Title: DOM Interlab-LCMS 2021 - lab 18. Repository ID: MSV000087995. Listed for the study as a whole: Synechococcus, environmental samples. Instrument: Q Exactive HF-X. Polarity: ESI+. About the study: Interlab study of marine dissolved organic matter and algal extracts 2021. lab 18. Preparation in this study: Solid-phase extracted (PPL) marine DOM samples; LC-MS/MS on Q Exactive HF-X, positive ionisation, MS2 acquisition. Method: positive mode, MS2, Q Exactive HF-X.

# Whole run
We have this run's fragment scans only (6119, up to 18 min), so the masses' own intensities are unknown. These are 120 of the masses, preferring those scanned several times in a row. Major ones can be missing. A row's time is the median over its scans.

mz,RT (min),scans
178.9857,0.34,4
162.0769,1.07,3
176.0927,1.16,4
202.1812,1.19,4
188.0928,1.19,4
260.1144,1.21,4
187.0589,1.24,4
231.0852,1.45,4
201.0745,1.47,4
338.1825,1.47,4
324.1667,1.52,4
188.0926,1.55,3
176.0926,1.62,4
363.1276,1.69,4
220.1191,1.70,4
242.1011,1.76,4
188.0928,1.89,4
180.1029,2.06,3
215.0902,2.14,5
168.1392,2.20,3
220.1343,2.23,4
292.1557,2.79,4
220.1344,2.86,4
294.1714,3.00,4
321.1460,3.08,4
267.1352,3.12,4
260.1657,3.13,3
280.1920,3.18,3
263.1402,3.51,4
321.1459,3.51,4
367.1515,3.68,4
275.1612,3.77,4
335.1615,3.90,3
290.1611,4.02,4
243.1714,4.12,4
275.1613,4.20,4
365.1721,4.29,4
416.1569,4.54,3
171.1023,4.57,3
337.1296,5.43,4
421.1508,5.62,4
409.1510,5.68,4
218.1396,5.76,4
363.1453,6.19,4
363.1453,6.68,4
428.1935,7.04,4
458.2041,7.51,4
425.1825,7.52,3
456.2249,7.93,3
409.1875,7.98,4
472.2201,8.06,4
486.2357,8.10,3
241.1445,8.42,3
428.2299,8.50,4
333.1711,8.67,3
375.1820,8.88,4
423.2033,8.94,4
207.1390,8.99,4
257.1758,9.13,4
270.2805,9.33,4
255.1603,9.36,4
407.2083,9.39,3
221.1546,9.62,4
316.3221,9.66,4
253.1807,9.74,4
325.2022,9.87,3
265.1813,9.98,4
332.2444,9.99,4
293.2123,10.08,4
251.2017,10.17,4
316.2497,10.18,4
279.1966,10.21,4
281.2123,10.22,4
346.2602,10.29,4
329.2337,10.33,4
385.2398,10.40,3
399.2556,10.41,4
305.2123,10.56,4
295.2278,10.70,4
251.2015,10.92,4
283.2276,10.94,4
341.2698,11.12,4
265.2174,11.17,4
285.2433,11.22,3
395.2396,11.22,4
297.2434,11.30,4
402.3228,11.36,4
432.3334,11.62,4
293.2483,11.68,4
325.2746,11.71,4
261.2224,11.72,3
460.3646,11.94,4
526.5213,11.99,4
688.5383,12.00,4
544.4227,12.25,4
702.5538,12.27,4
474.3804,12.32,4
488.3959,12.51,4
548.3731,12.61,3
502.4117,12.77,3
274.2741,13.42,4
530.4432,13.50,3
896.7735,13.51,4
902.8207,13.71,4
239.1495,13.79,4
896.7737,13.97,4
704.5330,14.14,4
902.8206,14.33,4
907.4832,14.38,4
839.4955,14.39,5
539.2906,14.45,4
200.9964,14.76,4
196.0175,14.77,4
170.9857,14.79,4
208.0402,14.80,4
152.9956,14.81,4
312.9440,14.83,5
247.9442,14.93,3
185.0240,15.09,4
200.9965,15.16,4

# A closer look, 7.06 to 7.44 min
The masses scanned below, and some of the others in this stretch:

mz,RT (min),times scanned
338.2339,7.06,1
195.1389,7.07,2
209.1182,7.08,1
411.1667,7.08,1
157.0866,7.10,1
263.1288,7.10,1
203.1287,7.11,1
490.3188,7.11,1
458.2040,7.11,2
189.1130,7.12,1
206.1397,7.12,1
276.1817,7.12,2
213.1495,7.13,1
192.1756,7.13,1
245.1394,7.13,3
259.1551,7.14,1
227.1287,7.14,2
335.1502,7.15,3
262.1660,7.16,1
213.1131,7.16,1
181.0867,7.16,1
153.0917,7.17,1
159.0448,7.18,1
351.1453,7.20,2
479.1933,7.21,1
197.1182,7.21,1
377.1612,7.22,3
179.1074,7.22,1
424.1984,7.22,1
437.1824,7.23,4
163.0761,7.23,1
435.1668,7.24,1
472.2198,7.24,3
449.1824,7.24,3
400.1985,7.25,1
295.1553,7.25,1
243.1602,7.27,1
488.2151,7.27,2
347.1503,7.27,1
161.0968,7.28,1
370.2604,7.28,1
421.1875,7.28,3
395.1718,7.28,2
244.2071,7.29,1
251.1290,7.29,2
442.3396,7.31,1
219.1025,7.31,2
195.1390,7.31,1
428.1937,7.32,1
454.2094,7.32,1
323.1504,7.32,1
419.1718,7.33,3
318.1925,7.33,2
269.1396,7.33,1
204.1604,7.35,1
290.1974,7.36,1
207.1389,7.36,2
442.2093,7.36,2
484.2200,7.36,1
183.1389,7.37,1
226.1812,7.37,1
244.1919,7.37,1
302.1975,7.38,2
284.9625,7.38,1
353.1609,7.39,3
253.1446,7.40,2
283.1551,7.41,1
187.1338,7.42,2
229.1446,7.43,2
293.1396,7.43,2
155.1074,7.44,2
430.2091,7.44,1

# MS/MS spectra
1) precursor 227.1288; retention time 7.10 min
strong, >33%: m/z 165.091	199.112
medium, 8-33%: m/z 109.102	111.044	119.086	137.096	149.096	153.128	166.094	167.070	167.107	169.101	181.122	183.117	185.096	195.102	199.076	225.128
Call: Composition C12H19O4+; not identified further. Possibly formed in the source.
Peak assignments: m/z 109.102 C8H13+; m/z 111.044 C6H7O2+; m/z 119.086 C9H11+; m/z 137.096 C9H13O+ (loss of C3H6O3); m/z 149.096 C10H13O+ (loss of C2H6O3); m/z 153.128 C10H17O+ (loss of C2H2O3); m/z 165.091 C10H13O2+ (loss of C2H6O2); m/z 167.070 C9H11O3+ (loss of C3H8O); m/z 167.107 C10H15O2+ (loss of C2H4O2); m/z 181.122 C11H17O2+ (loss of CH2O2); m/z 195.102 C11H15O3+ (loss of CH4O)

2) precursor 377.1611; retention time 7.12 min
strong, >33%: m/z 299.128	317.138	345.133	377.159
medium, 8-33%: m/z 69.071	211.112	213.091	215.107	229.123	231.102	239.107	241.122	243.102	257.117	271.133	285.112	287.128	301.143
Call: Composition C20H25O7+; not identified further.
Peak assignments: m/z 69.071 C5H9+; m/z 211.112 C15H15O+; m/z 213.091 C14H13O2+; m/z 215.107 C14H15O2+; m/z 229.123 C15H17O2+; m/z 231.102 C14H15O3+; m/z 239.107 C16H15O2+; m/z 241.122 C16H17O2+; m/z 243.102 C15H15O3+; m/z 257.117 C16H17O3+; m/z 271.133 C17H19O3+; m/z 285.112 C17H17O4+ (loss of C3H8O3); m/z 287.128 C17H19O4+ (loss of C3H6O3); m/z 299.128 C18H19O4+ (loss of C2H6O3); m/z 301.143 C18H21O4+ (loss of C2H4O3); m/z 317.138 C18H21O5+ (loss of C2H4O2); m/z 345.133 C19H21O6+ (loss of CH4O); m/z 377.159 C20H25O7+ (precursor)

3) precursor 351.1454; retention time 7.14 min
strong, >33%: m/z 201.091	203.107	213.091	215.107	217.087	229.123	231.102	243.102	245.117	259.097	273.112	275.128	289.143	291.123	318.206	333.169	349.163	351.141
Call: Ion C18H23O7+, likely [M+H]+ of C18H22O7; structure open.
Peak assignments: m/z 201.091 C13H13O2+; m/z 203.107 C13H15O2+; m/z 213.091 C14H13O2+; m/z 215.107 C14H15O2+; m/z 217.087 C13H13O3+; m/z 229.123 C15H17O2+; m/z 231.102 C14H15O3+; m/z 243.102 C15H15O3+; m/z 245.117 C15H17O3+; m/z 259.097 C15H15O4+ (loss of C3H8O3); m/z 273.112 C16H17O4+ (loss of C2H6O3); m/z 275.128 C16H19O4+ (loss of C2H4O3); m/z 289.143 C17H21O4+ (loss of CH2O3); m/z 291.123 C16H19O5+ (loss of C2H4O2)

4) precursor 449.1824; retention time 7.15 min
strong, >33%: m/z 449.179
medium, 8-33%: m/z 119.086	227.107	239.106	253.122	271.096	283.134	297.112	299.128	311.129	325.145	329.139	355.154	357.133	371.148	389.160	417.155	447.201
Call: Composition C23H29O9+; not identified further.
Peak assignments: m/z 119.086 C9H11+; m/z 227.107 C15H15O2+; m/z 239.106 C16H15O2+; m/z 253.122 C17H17O2+; m/z 271.096 C16H15O4+; m/z 283.134 C18H19O3+; m/z 297.112 C18H17O4+; m/z 299.128 C18H19O4+; m/z 311.129 C19H19O4+; m/z 325.145 C20H21O4+; m/z 329.139 C19H21O5+; m/z 355.154 C21H23O5+ (loss of C2H6O4); m/z 357.133 C20H21O6+ (loss of C3H8O3); m/z 371.148 C21H23O6+ (loss of C2H6O3); m/z 389.160 C21H25O7+ (loss of C2H4O2); m/z 417.155 C22H25O8+ (loss of CH4O); m/z 449.179 C23H29O9+ (precursor)

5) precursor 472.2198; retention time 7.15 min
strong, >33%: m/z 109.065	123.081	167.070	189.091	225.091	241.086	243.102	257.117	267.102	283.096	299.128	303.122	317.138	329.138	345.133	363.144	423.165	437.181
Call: Best ion formula, uncertain: C22H34NO10+. This scan alone may not settle the call.
Peak assignments: m/z 109.065 C7H9O+; m/z 123.081 C8H11O+; m/z 167.070 C9H11O3+; m/z 189.091 C12H13O2+; m/z 225.091 C15H13O2+; m/z 241.086 C15H13O3+; m/z 243.102 C15H15O3+; m/z 257.117 C16H17O3+; m/z 329.138 C19H21O5+; m/z 345.133 C19H21O6+; m/z 363.144 C19H23O7+; m/z 423.165 C21H27O9+; m/z 437.181 C22H29O9+ (loss of H2O + NH3)

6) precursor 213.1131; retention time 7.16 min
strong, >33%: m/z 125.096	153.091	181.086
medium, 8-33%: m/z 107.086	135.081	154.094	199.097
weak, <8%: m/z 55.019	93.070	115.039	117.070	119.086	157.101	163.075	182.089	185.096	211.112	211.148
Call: Composition C11H17O4+; not identified further. Possibly formed in the source.
Peak assignments: m/z 55.019 C3H3O+; m/z 93.070 C7H9+; m/z 107.086 C8H11+; m/z 125.096 C8H13O+ (loss of C3H4O3); m/z 135.081 C9H11O+ (loss of C2H6O3); m/z 153.091 C9H13O2+ (loss of C2H4O2); m/z 163.075 C10H11O2+; m/z 181.086 C10H13O3+ (loss of CH4O); m/z 199.097 C10H15O4+ (loss of CH2)

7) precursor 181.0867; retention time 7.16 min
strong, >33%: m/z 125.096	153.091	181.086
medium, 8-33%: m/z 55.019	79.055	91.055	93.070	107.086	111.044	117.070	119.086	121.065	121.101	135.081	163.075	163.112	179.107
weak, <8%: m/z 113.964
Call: Composition C10H13O3+; not identified further.
Peak assignments: m/z 55.019 C3H3O+; m/z 79.055 C6H7+; m/z 91.055 C7H7+ (loss of C3H6O3); m/z 93.070 C7H9+ (loss of C3H4O3); m/z 107.086 C8H11+ (loss of C2H2O3); m/z 111.044 C6H7O2+ (loss of C4H6O); m/z 117.070 C9H9+ (loss of CH2O2 + H2O); m/z 119.086 C9H11+ (loss of CH2O3); m/z 121.065 C8H9O+ (loss of C2H4O2); m/z 125.096 C8H13O+ (loss of C2O2); m/z 135.081 C9H11O+ (loss of CH2O2); m/z 153.091 C9H13O2+ (loss of CO); m/z 163.075 C10H11O2+ (loss of H2O); m/z 181.086 C10H13O3+ (precursor)

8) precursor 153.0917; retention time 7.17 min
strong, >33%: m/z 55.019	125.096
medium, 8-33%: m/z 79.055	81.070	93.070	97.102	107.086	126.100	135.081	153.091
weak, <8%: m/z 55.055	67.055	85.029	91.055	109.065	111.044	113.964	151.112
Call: Composition C9H13O2+; not identified further.
Peak assignments: m/z 55.019 C3H3O+ (loss of C6H10O); m/z 55.055 C4H7+ (loss of C5H6O2); m/z 67.055 C5H7+ (loss of C4H6O2); m/z 79.055 C6H7+ (loss of C3H6O2); m/z 81.070 C6H9+ (loss of C3H4O2); m/z 85.029 C4H5O2+ (loss of C5H8); m/z 91.055 C7H7+ (loss of C2H6O2); m/z 93.070 C7H9+ (loss of C2H4O2); m/z 97.102 C7H13+ (loss of C2O2); m/z 107.086 C8H11+ (loss of CH2O2); m/z 109.065 C7H9O+ (loss of C2H4O); m/z 111.044 C6H7O2+ (loss of C3H6); m/z 125.096 C8H13O+ (loss of CO); m/z 135.081 C9H11O+ (loss of H2O); m/z 153.091 C9H13O2+ (precursor)

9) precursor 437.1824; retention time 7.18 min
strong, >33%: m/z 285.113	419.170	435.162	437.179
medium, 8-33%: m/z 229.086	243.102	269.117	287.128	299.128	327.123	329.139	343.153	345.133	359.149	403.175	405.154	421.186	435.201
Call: Best ion formula, uncertain: C22H29O9+.
Chance of each structure for C22H28O9 [M+H]+: holocanthone, CC(=O)OC1C(=O)OC2CC3C(C)=CC(=O)C(O)C3(C)C3C4(O)OCC23C1C(C)C4O, p=0.20; Samaderine X, CC(=O)OC1C(=O)OC2CC3C(C)=CC(=O)C(O)C3(C)C3C(O)C(O)C4(C)OCC23C14, p=0.04; other, p=0.76
Peak assignments: m/z 229.086 C14H13O3+; m/z 243.102 C15H15O3+; m/z 269.117 C17H17O3+; m/z 285.113 C17H17O4+; m/z 287.128 C17H19O4+; m/z 299.128 C18H19O4+; m/z 327.123 C19H19O5+; m/z 329.139 C19H21O5+; m/z 343.153 C20H23O5+ (loss of C2H6O4); m/z 345.133 C19H21O6+ (loss of C3H8O3); m/z 359.149 C20H23O6+ (loss of C2H6O3); m/z 405.154 C21H25O8+ (loss of CH4O); m/z 419.170 C22H27O8+ (loss of H2O); m/z 437.179 C22H29O9+ (precursor)

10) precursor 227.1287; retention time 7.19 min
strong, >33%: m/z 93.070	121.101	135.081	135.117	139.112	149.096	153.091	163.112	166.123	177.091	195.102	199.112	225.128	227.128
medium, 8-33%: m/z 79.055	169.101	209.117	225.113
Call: Ion C12H19O4+, likely [M+H]+ of C12H18O4; structure open.
Peak assignments: m/z 79.055 C6H7+; m/z 93.070 C7H9+; m/z 121.101 C9H13+; m/z 135.081 C9H11O+ (loss of C3H8O3); m/z 135.117 C10H15+ (loss of C2H4O4); m/z 139.112 C9H15O+ (loss of C3H4O3); m/z 149.096 C10H13O+ (loss of C2H6O3); m/z 153.091 C9H13O2+ (loss of C3H6O2); m/z 163.112 C11H15O+ (loss of CH2O2 + H2O); m/z 177.091 C11H13O2+; m/z 195.102 C11H15O3+ (loss of CH4O); m/z 209.117 C12H17O3+ (loss of H2O); m/z 227.128 C12H19O4+ (precursor)

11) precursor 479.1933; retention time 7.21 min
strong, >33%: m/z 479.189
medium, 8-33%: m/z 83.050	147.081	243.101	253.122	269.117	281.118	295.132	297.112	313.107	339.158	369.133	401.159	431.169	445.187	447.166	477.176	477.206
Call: Best ion formula, uncertain: C24H31O10+.
Peak assignments: m/z 83.050 C5H7O+; m/z 147.081 C10H11O+; m/z 243.101 C15H15O3+; m/z 253.122 C17H17O2+; m/z 269.117 C17H17O3+; m/z 281.118 C18H17O3+; m/z 295.132 C19H19O3+; m/z 297.112 C18H17O4+; m/z 313.107 C18H17O5+; m/z 369.133 C21H21O6+; m/z 401.159 C22H25O7+ (loss of C2H6O3); m/z 431.169 C23H27O8+ (loss of CH4O2); m/z 447.166 C23H27O9+ (loss of CH4O); m/z 479.189 C24H31O10+ (precursor)

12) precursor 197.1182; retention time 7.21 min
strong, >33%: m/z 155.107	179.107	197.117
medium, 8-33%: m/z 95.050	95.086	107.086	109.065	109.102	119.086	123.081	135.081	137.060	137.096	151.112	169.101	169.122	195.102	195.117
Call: Composition C11H17O3+; not identified further.
Peak assignments: m/z 95.050 C6H7O+; m/z 95.086 C7H11+; m/z 107.086 C8H11+ (loss of C3H6O3); m/z 109.065 C7H9O+ (loss of C4H8O2); m/z 109.102 C8H13+ (loss of C3H4O3); m/z 119.086 C9H11+ (loss of C2H6O3); m/z 123.081 C8H11O+ (loss of C3H6O2); m/z 135.081 C9H11O+ (loss of C2H6O2); m/z 137.060 C8H9O2+ (loss of C3H8O); m/z 137.096 C9H13O+ (loss of C2H4O2); m/z 151.112 C10H15O+ (loss of CH2O2); m/z 155.107 C9H15O2+ (loss of C2H2O); m/z 169.122 C10H17O2+ (loss of CO); m/z 179.107 C11H15O2+ (loss of H2O); m/z 197.117 C11H17O3+ (precursor)

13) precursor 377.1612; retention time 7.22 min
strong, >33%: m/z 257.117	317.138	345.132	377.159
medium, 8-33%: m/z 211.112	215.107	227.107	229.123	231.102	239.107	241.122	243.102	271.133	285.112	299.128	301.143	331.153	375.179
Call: Composition C20H25O7+; not identified further.
Peak assignments: m/z 211.112 C15H15O+; m/z 215.107 C14H15O2+; m/z 227.107 C15H15O2+; m/z 229.123 C15H17O2+; m/z 231.102 C14H15O3+; m/z 239.107 C16H15O2+; m/z 241.122 C16H17O2+; m/z 243.102 C15H15O3+; m/z 257.117 C16H17O3+; m/z 271.133 C17H19O3+; m/z 285.112 C17H17O4+ (loss of C3H8O3); m/z 299.128 C18H19O4+ (loss of C2H6O3); m/z 301.143 C18H21O4+ (loss of C2H4O3); m/z 317.138 C18H21O5+ (loss of C2H4O2); m/z 331.153 C19H23O5+ (loss of CH2O2); m/z 345.132 C19H21O6+ (loss of CH4O); m/z 377.159 C20H25O7+ (precursor)

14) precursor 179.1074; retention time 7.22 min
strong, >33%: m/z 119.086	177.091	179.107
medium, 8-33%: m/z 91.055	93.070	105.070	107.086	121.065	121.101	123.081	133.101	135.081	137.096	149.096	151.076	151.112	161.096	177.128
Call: Composition C11H15O2+; not identified further.
Peak assignments: m/z 91.055 C7H7+ (loss of C4H8O2); m/z 93.070 C7H9+ (loss of C4H6O2); m/z 105.070 C8H9+ (loss of C3H6O2); m/z 107.086 C8H11+ (loss of C3H4O2); m/z 119.086 C9H11+ (loss of C2H4O2); m/z 121.065 C8H9O+ (loss of C3H6O); m/z 121.101 C9H13+ (loss of C2H2O2); m/z 123.081 C8H11O+ (loss of C3H4O); m/z 133.101 C10H13+ (loss of CH2O2); m/z 135.081 C9H11O+ (loss of C2H4O); m/z 137.096 C9H13O+ (loss of C2H2O); m/z 149.096 C10H13O+ (loss of CH2O); m/z 151.076 C9H11O2+ (loss of C2H4); m/z 151.112 C10H15O+ (loss of CO); m/z 161.096 C11H13O+ (loss of H2O); m/z 179.107 C11H15O2+ (precursor)

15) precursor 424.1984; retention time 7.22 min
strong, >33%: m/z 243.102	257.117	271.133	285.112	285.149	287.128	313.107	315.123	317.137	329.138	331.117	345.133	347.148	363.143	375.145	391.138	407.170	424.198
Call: Best ion formula, uncertain: C21H30NO8+. This ion alone may not settle the call.
Peak assignments: m/z 243.102 C15H15O3+; m/z 257.117 C16H17O3+; m/z 271.133 C17H19O3+; m/z 285.149 C18H21O3+; m/z 287.128 C17H19O4+; m/z 313.107 C18H17O5+; m/z 315.123 C18H19O5+; m/z 329.138 C19H21O5+; m/z 331.117 C18H19O6+; m/z 345.133 C19H21O6+; m/z 347.148 C19H23O6+ (loss of C2H7NO2); m/z 363.143 C19H23O7+ (loss of C2H7NO); m/z 375.145 C20H23O7+; m/z 407.170 C21H27O8+ (loss of NH3); m/z 424.198 C21H30NO8+ (precursor)

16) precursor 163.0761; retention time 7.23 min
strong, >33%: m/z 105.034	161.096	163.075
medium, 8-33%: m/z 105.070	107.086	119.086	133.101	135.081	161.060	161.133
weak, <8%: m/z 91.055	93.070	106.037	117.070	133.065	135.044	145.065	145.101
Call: Composition C10H11O2+; not identified further.
Peak assignments: m/z 91.055 C7H7+ (loss of C3H4O2); m/z 93.070 C7H9+ (loss of C3H2O2); m/z 105.034 C7H5O+ (loss of C3H6O); m/z 105.070 C8H9+ (loss of C2H2O2); m/z 107.086 C8H11+ (loss of C2O2); m/z 117.070 C9H9+ (loss of CH2O2); m/z 119.086 C9H11+ (loss of CO2); m/z 133.065 C9H9O+ (loss of CH2O); m/z 135.044 C8H7O2+ (loss of C2H4); m/z 135.081 C9H11O+ (loss of CO); m/z 145.065 C10H9O+ (loss of H2O); m/z 163.075 C10H11O2+ (precursor)

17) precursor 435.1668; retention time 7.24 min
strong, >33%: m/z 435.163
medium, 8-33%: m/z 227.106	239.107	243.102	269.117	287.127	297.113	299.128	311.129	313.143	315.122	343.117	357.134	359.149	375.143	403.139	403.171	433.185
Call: Best ion formula, uncertain: C22H27O9+.
Peak assignments: m/z 227.106 C15H15O2+; m/z 239.107 C16H15O2+; m/z 243.102 C15H15O3+; m/z 269.117 C17H17O3+; m/z 287.127 C17H19O4+; m/z 297.113 C18H17O4+; m/z 299.128 C18H19O4+; m/z 311.129 C19H19O4+; m/z 313.143 C19H21O4+; m/z 315.122 C18H19O5+; m/z 343.117 C19H19O6+ (loss of C3H8O3); m/z 357.134 C20H21O6+ (loss of C2H6O3); m/z 359.149 C20H23O6+ (loss of C2H4O3); m/z 403.139 C21H23O8+ (loss of CH4O); m/z 435.163 C22H27O9+ (precursor)

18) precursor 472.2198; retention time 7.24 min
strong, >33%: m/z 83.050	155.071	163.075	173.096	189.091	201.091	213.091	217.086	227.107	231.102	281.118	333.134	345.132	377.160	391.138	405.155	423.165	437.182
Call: Best ion formula, uncertain: C22H34NO10+.
Peak assignments: m/z 83.050 C5H7O+; m/z 155.071 C8H11O3+; m/z 163.075 C10H11O2+; m/z 173.096 C12H13O+; m/z 189.091 C12H13O2+; m/z 201.091 C13H13O2+; m/z 213.091 C14H13O2+; m/z 217.086 C13H13O3+; m/z 227.107 C15H15O2+; m/z 231.102 C14H15O3+; m/z 345.132 C19H21O6+; m/z 377.160 C20H25O7+; m/z 391.138 C20H23O8+; m/z 405.155 C21H25O8+; m/z 423.165 C21H27O9+; m/z 437.182 C22H29O9+ (loss of H2O + NH3)

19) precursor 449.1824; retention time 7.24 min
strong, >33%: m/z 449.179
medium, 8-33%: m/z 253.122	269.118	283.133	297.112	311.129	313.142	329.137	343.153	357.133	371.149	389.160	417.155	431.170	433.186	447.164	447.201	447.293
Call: Composition C23H29O9+; not identified further.
Peak assignments: m/z 253.122 C17H17O2+; m/z 269.118 C17H17O3+; m/z 283.133 C18H19O3+; m/z 297.112 C18H17O4+; m/z 311.129 C19H19O4+; m/z 313.142 C19H21O4+; m/z 329.137 C19H21O5+; m/z 343.153 C20H23O5+; m/z 357.133 C20H21O6+ (loss of C3H8O3); m/z 371.149 C21H23O6+ (loss of C2H6O3); m/z 389.160 C21H25O7+ (loss of C2H4O2); m/z 417.155 C22H25O8+ (loss of CH4O); m/z 431.170 C23H27O8+ (loss of H2O); m/z 449.179 C23H29O9+ (precursor)

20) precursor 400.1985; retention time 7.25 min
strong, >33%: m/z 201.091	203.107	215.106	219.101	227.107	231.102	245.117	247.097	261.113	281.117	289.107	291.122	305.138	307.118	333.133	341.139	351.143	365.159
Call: Ion C19H30NO8+, likely [M+NH4]+ of C19H26O8; structure open.
Peak assignments: m/z 201.091 C13H13O2+; m/z 203.107 C13H15O2+; m/z 215.106 C14H15O2+; m/z 219.101 C13H15O3+; m/z 281.117 C18H17O3+; m/z 289.107 C16H17O5+; m/z 291.122 C16H19O5+; m/z 305.138 C17H21O5+; m/z 307.118 C16H19O6+; m/z 333.133 C18H21O6+; m/z 365.159 C19H25O7+ (loss of H2O + NH3)

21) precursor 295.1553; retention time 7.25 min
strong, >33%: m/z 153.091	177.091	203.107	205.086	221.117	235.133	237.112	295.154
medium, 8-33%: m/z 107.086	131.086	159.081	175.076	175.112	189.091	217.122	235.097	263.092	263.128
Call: Composition C16H23O5+; not identified further.
Peak assignments: m/z 107.086 C8H11+; m/z 131.086 C10H11+; m/z 153.091 C9H13O2+; m/z 159.081 C11H11O+; m/z 175.076 C11H11O2+; m/z 175.112 C12H15O+; m/z 177.091 C11H13O2+; m/z 189.091 C12H13O2+; m/z 203.107 C13H15O2+ (loss of C3H8O3); m/z 205.086 C12H13O3+ (loss of C4H10O2); m/z 217.122 C14H17O2+ (loss of C2H6O3); m/z 221.117 C13H17O3+ (loss of C3H6O2); m/z 235.097 C13H15O4+ (loss of C3H8O); m/z 235.133 C14H19O3+ (loss of C2H4O2); m/z 237.112 C13H17O4+ (loss of C3H6O); m/z 263.128 C15H19O4+ (loss of CH4O); m/z 295.154 C16H23O5+ (precursor)

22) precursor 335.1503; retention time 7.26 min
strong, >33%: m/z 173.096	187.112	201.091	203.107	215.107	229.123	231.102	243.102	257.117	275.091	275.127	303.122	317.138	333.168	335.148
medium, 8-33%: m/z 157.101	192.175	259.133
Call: Composition C18H23O6+; not identified further.
Peak assignments: m/z 157.101 C12H13+; m/z 173.096 C12H13O+; m/z 187.112 C13H15O+; m/z 201.091 C13H13O2+; m/z 203.107 C13H15O2+; m/z 215.107 C14H15O2+; m/z 229.123 C15H17O2+; m/z 231.102 C14H15O3+; m/z 243.102 C15H15O3+ (loss of C3H8O3); m/z 257.117 C16H17O3+ (loss of C2H6O3); m/z 259.133 C16H19O3+ (loss of C2H4O3); m/z 275.091 C15H15O5+ (loss of C3H8O); m/z 275.127 C16H19O4+ (loss of C2H4O2); m/z 303.122 C17H19O5+ (loss of CH4O); m/z 317.138 C18H21O5+ (loss of H2O); m/z 335.148 C18H23O6+ (precursor)

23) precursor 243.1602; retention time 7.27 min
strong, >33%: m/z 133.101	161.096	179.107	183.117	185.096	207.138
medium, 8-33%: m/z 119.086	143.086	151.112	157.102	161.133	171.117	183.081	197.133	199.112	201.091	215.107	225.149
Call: Ion C13H23O4+, likely [M+H]+ of C13H22O4; structure open.
Peak assignments: m/z 119.086 C9H11+; m/z 133.101 C10H13+; m/z 143.086 C11H11+; m/z 151.112 C10H15O+ (loss of C3H8O3); m/z 157.102 C12H13+; m/z 161.096 C11H13O+; m/z 161.133 C12H17+; m/z 171.117 C13H15+; m/z 179.107 C11H15O2+; m/z 207.138 C13H19O2+ (loss of 2 H2O); m/z 225.149 C13H21O3+ (loss of H2O)

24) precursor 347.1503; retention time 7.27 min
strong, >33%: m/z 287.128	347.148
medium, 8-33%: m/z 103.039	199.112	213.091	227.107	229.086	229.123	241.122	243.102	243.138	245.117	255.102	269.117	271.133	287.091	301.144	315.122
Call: Composition C19H23O6+; not identified further.
Peak assignments: m/z 103.039 C4H7O3+; m/z 199.112 C14H15O+; m/z 213.091 C14H13O2+; m/z 227.107 C15H15O2+; m/z 229.086 C14H13O3+; m/z 229.123 C15H17O2+; m/z 241.122 C16H17O2+; m/z 243.102 C15H15O3+; m/z 243.138 C16H19O2+; m/z 245.117 C15H17O3+; m/z 255.102 C16H15O3+ (loss of C3H8O3); m/z 269.117 C17H17O3+ (loss of C2H6O3); m/z 271.133 C17H19O3+ (loss of C2H4O3); m/z 287.091 C16H15O5+ (loss of C3H8O); m/z 287.128 C17H19O4+ (loss of C2H4O2); m/z 301.144 C18H21O4+ (loss of CH2O2); m/z 315.122 C18H19O5+ (loss of CH4O); m/z 347.148 C19H23O6+ (precursor)

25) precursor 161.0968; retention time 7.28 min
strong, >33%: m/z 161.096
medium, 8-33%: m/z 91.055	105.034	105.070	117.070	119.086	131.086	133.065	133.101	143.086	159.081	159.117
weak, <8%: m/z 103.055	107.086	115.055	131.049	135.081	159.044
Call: Composition C11H13O+; not identified further.
Peak assignments: m/z 91.055 C7H7+ (loss of C4H6O); m/z 103.055 C8H7+ (loss of C3H6O); m/z 105.034 C7H5O+ (loss of C4H8); m/z 105.070 C8H9+ (loss of C3H4O); m/z 107.086 C8H11+ (loss of C3H2O); m/z 115.055 C9H7+ (loss of C2H6O); m/z 117.070 C9H9+ (loss of C2H4O); m/z 119.086 C9H11+ (loss of C2H2O); m/z 131.049 C9H7O+ (loss of C2H6); m/z 131.086 C10H11+ (loss of CH2O); m/z 133.065 C9H9O+ (loss of C2H4); m/z 133.101 C10H13+ (loss of CO); m/z 135.081 C9H11O+ (loss of C2H2); m/z 143.086 C11H11+ (loss of H2O); m/z 161.096 C11H13O+ (precursor)

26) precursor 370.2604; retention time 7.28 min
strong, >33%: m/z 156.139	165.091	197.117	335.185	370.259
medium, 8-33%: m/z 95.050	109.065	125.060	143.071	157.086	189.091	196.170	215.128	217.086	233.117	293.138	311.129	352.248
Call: Composition C20H36NO5+; not identified further.
Peak assignments: m/z 95.050 C6H7O+; m/z 109.065 C7H9O+; m/z 125.060 C7H9O2+; m/z 143.071 C7H11O3+; m/z 156.139 C9H18NO+; m/z 157.086 C8H13O3+; m/z 165.091 C10H13O2+; m/z 189.091 C12H13O2+; m/z 196.170 C12H22NO+; m/z 197.117 C11H17O3+; m/z 215.128 C11H19O4+; m/z 352.248 C20H34NO4+ (loss of H2O); m/z 370.259 C20H36NO5+ (precursor)

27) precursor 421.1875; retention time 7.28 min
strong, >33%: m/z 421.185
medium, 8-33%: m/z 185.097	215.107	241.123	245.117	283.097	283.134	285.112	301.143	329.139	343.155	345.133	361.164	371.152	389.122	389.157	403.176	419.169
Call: Ion C22H29O8+, likely [M+H]+ of C22H28O8; structure open.
Peak assignments: m/z 185.097 C13H13O+; m/z 215.107 C14H15O2+; m/z 241.123 C16H17O2+; m/z 245.117 C15H17O3+; m/z 283.134 C18H19O3+; m/z 285.112 C17H17O4+; m/z 301.143 C18H21O4+; m/z 329.139 C19H21O5+ (loss of C3H8O3); m/z 343.155 C20H23O5+ (loss of C2H6O3); m/z 345.133 C19H21O6+ (loss of C3H8O2); m/z 361.164 C20H25O6+ (loss of C2H4O2); m/z 371.152 C21H23O6+; m/z 403.176 C22H27O7+ (loss of H2O); m/z 421.185 C22H29O8+ (precursor)

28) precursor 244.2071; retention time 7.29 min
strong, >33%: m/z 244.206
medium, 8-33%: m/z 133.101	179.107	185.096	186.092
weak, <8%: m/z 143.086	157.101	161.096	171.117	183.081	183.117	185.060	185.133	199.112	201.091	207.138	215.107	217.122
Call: Neutral losses: C3H9N to 185.133. Small ions: 171.117 C13H15+, 157.101 C12H13+, 143.086 C11H11+, 133.101 C10H13+. Formula: undetermined. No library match.

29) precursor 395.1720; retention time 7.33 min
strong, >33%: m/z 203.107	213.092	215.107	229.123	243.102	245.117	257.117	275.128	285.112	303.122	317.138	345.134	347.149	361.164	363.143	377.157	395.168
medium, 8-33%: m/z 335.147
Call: Ion C20H27O8+, likely [M+H]+ of C20H26O8; structure open.
Peak assignments: m/z 203.107 C13H15O2+; m/z 213.092 C14H13O2+; m/z 215.107 C14H15O2+; m/z 229.123 C15H17O2+; m/z 243.102 C15H15O3+; m/z 245.117 C15H17O3+; m/z 257.117 C16H17O3+; m/z 275.128 C16H19O4+; m/z 285.112 C17H17O4+; m/z 303.122 C17H19O5+ (loss of C3H8O3); m/z 317.138 C18H21O5+ (loss of C2H6O3); m/z 345.134 C19H21O6+; m/z 347.149 C19H23O6+ (loss of CH4O2); m/z 363.143 C19H23O7+ (loss of CH4O); m/z 395.168 C20H27O8+ (precursor)

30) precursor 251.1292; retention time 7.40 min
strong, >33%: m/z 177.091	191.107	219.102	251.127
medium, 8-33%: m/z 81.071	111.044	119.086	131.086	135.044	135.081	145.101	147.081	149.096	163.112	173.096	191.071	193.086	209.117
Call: Composition C14H19O4+; not identified further.
Peak assignments: m/z 81.071 C6H9+; m/z 111.044 C6H7O2+; m/z 119.086 C9H11+; m/z 131.086 C10H11+; m/z 135.044 C8H7O2+; m/z 135.081 C9H11O+; m/z 145.101 C11H13+; m/z 147.081 C10H11O+; m/z 149.096 C10H13O+; m/z 163.112 C11H15O+ (loss of C3H4O3); m/z 173.096 C12H13O+ (loss of C2H6O3); m/z 177.091 C11H13O2+ (loss of C3H6O2); m/z 191.071 C11H11O3+ (loss of C3H8O); m/z 191.107 C12H15O2+ (loss of C2H4O2); m/z 193.086 C11H13O3+ (loss of C3H6O); m/z 209.117 C12H17O3+ (loss of C2H2O); m/z 219.102 C13H15O3+ (loss of CH4O); m/z 251.127 C14H19O4+ (precursor)

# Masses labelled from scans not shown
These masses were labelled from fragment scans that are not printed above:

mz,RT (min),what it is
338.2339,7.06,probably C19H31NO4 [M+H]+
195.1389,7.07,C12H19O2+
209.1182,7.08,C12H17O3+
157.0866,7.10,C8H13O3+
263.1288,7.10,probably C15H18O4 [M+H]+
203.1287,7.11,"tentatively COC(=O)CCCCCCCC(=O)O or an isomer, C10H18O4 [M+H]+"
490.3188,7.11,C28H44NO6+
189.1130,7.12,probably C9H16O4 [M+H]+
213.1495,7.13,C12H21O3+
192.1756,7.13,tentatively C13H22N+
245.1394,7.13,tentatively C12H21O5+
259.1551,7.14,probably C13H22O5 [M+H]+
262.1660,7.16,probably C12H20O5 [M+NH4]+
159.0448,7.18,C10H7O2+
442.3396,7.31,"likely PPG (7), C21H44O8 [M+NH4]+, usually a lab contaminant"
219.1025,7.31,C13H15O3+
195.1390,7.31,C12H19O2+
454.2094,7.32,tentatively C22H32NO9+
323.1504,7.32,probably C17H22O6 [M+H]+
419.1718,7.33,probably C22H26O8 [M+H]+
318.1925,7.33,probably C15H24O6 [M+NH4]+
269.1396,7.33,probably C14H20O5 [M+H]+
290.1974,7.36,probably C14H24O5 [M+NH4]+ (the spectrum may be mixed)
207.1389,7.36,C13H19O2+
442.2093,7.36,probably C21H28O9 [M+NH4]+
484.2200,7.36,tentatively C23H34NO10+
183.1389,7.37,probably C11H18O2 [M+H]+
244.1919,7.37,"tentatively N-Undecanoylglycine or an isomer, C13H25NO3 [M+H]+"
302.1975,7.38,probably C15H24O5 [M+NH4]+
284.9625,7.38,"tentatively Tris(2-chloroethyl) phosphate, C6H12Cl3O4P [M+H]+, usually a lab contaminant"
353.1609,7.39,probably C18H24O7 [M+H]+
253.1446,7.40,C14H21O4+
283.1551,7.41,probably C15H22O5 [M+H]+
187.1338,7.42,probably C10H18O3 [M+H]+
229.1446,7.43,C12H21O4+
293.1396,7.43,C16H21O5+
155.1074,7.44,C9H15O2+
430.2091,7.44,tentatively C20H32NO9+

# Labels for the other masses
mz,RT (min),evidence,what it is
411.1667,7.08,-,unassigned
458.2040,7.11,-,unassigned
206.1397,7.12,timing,probably [M+NH4]+ of the molecule that gives 189.1130 (C9H16O4)
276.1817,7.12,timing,probably [M+NH4]+ of the molecule that gives 259.1551 (C13H22O5)
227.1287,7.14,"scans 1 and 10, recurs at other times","probably C12H18O4 [M+H]+ (perhaps background, or a peak's tail)"
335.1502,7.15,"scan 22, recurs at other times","C18H23O6+ (perhaps background, or a peak's tail)"
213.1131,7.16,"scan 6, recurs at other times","C11H17O4+ (perhaps background, or a peak's tail)"
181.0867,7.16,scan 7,C10H13O3+
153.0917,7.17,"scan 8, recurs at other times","C9H13O2+ (perhaps background, or a peak's tail)"
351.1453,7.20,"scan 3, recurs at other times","probably C18H22O7 [M+H]+ (perhaps background, or a peak's tail)"
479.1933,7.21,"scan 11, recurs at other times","tentatively C24H31O10+ (perhaps background, or a peak's tail)"
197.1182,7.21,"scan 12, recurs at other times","C11H17O3+ (perhaps background, or a peak's tail)"
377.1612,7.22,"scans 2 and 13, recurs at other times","C20H25O7+ (perhaps background, or a peak's tail)"
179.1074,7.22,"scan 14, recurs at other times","C11H15O2+ (perhaps background, or a peak's tail)"
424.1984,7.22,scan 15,tentatively C21H30NO8+
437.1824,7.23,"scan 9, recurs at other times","tentatively C22H29O9+ (perhaps background, or a peak's tail)"
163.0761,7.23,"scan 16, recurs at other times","C10H11O2+ (perhaps background, or a peak's tail)"
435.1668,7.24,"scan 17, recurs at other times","tentatively C22H27O9+ (perhaps background, or a peak's tail)"
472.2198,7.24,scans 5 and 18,tentatively C22H34NO10+
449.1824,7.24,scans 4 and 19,C23H29O9+
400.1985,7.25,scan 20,probably C19H26O8 [M+NH4]+
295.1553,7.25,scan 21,C16H23O5+
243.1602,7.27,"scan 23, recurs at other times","probably C13H22O4 [M+H]+ (perhaps background, or a peak's tail)"
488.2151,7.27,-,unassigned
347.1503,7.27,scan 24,C19H23O6+
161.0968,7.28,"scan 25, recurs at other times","C11H13O+ (perhaps background, or a peak's tail)"
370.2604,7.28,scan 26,C20H36NO5+
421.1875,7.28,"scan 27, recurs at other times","probably C22H28O8 [M+H]+ (perhaps background, or a peak's tail)"
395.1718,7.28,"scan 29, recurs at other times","probably C20H26O8 [M+H]+ (perhaps background, or a peak's tail)"
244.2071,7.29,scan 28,unassigned
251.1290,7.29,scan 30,C14H19O4+
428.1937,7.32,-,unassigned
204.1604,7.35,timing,probably [M+NH4]+ of the molecule that gives 187.1338 (C10H18O3)
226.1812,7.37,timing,probably [M+H-H2O]+ of the molecule that gives 244.1919 (tentatively N-Undecanoylglycine or an isomer)

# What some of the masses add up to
- At 7.12 min, 2 masses probably come from one molecule, C9H16O4: 189.1130 [M+H]+ and 206.1397 [M+NH4]+.
- At 7.14 min, 2 masses probably come from one molecule, C13H22O5: 259.1551 [M+H]+ and 276.1817 [M+NH4]+.
- At 7.37 min, 2 masses probably come from one molecule, tentatively N-Undecanoylglycine or an isomer (C13H25NO3): 244.1919 [M+H]+ and 226.1812 [M+H-H2O]+.
- At 7.42 min, 2 masses probably come from one molecule, C10H18O3: 187.1338 [M+H]+ and 204.1604 [M+NH4]+.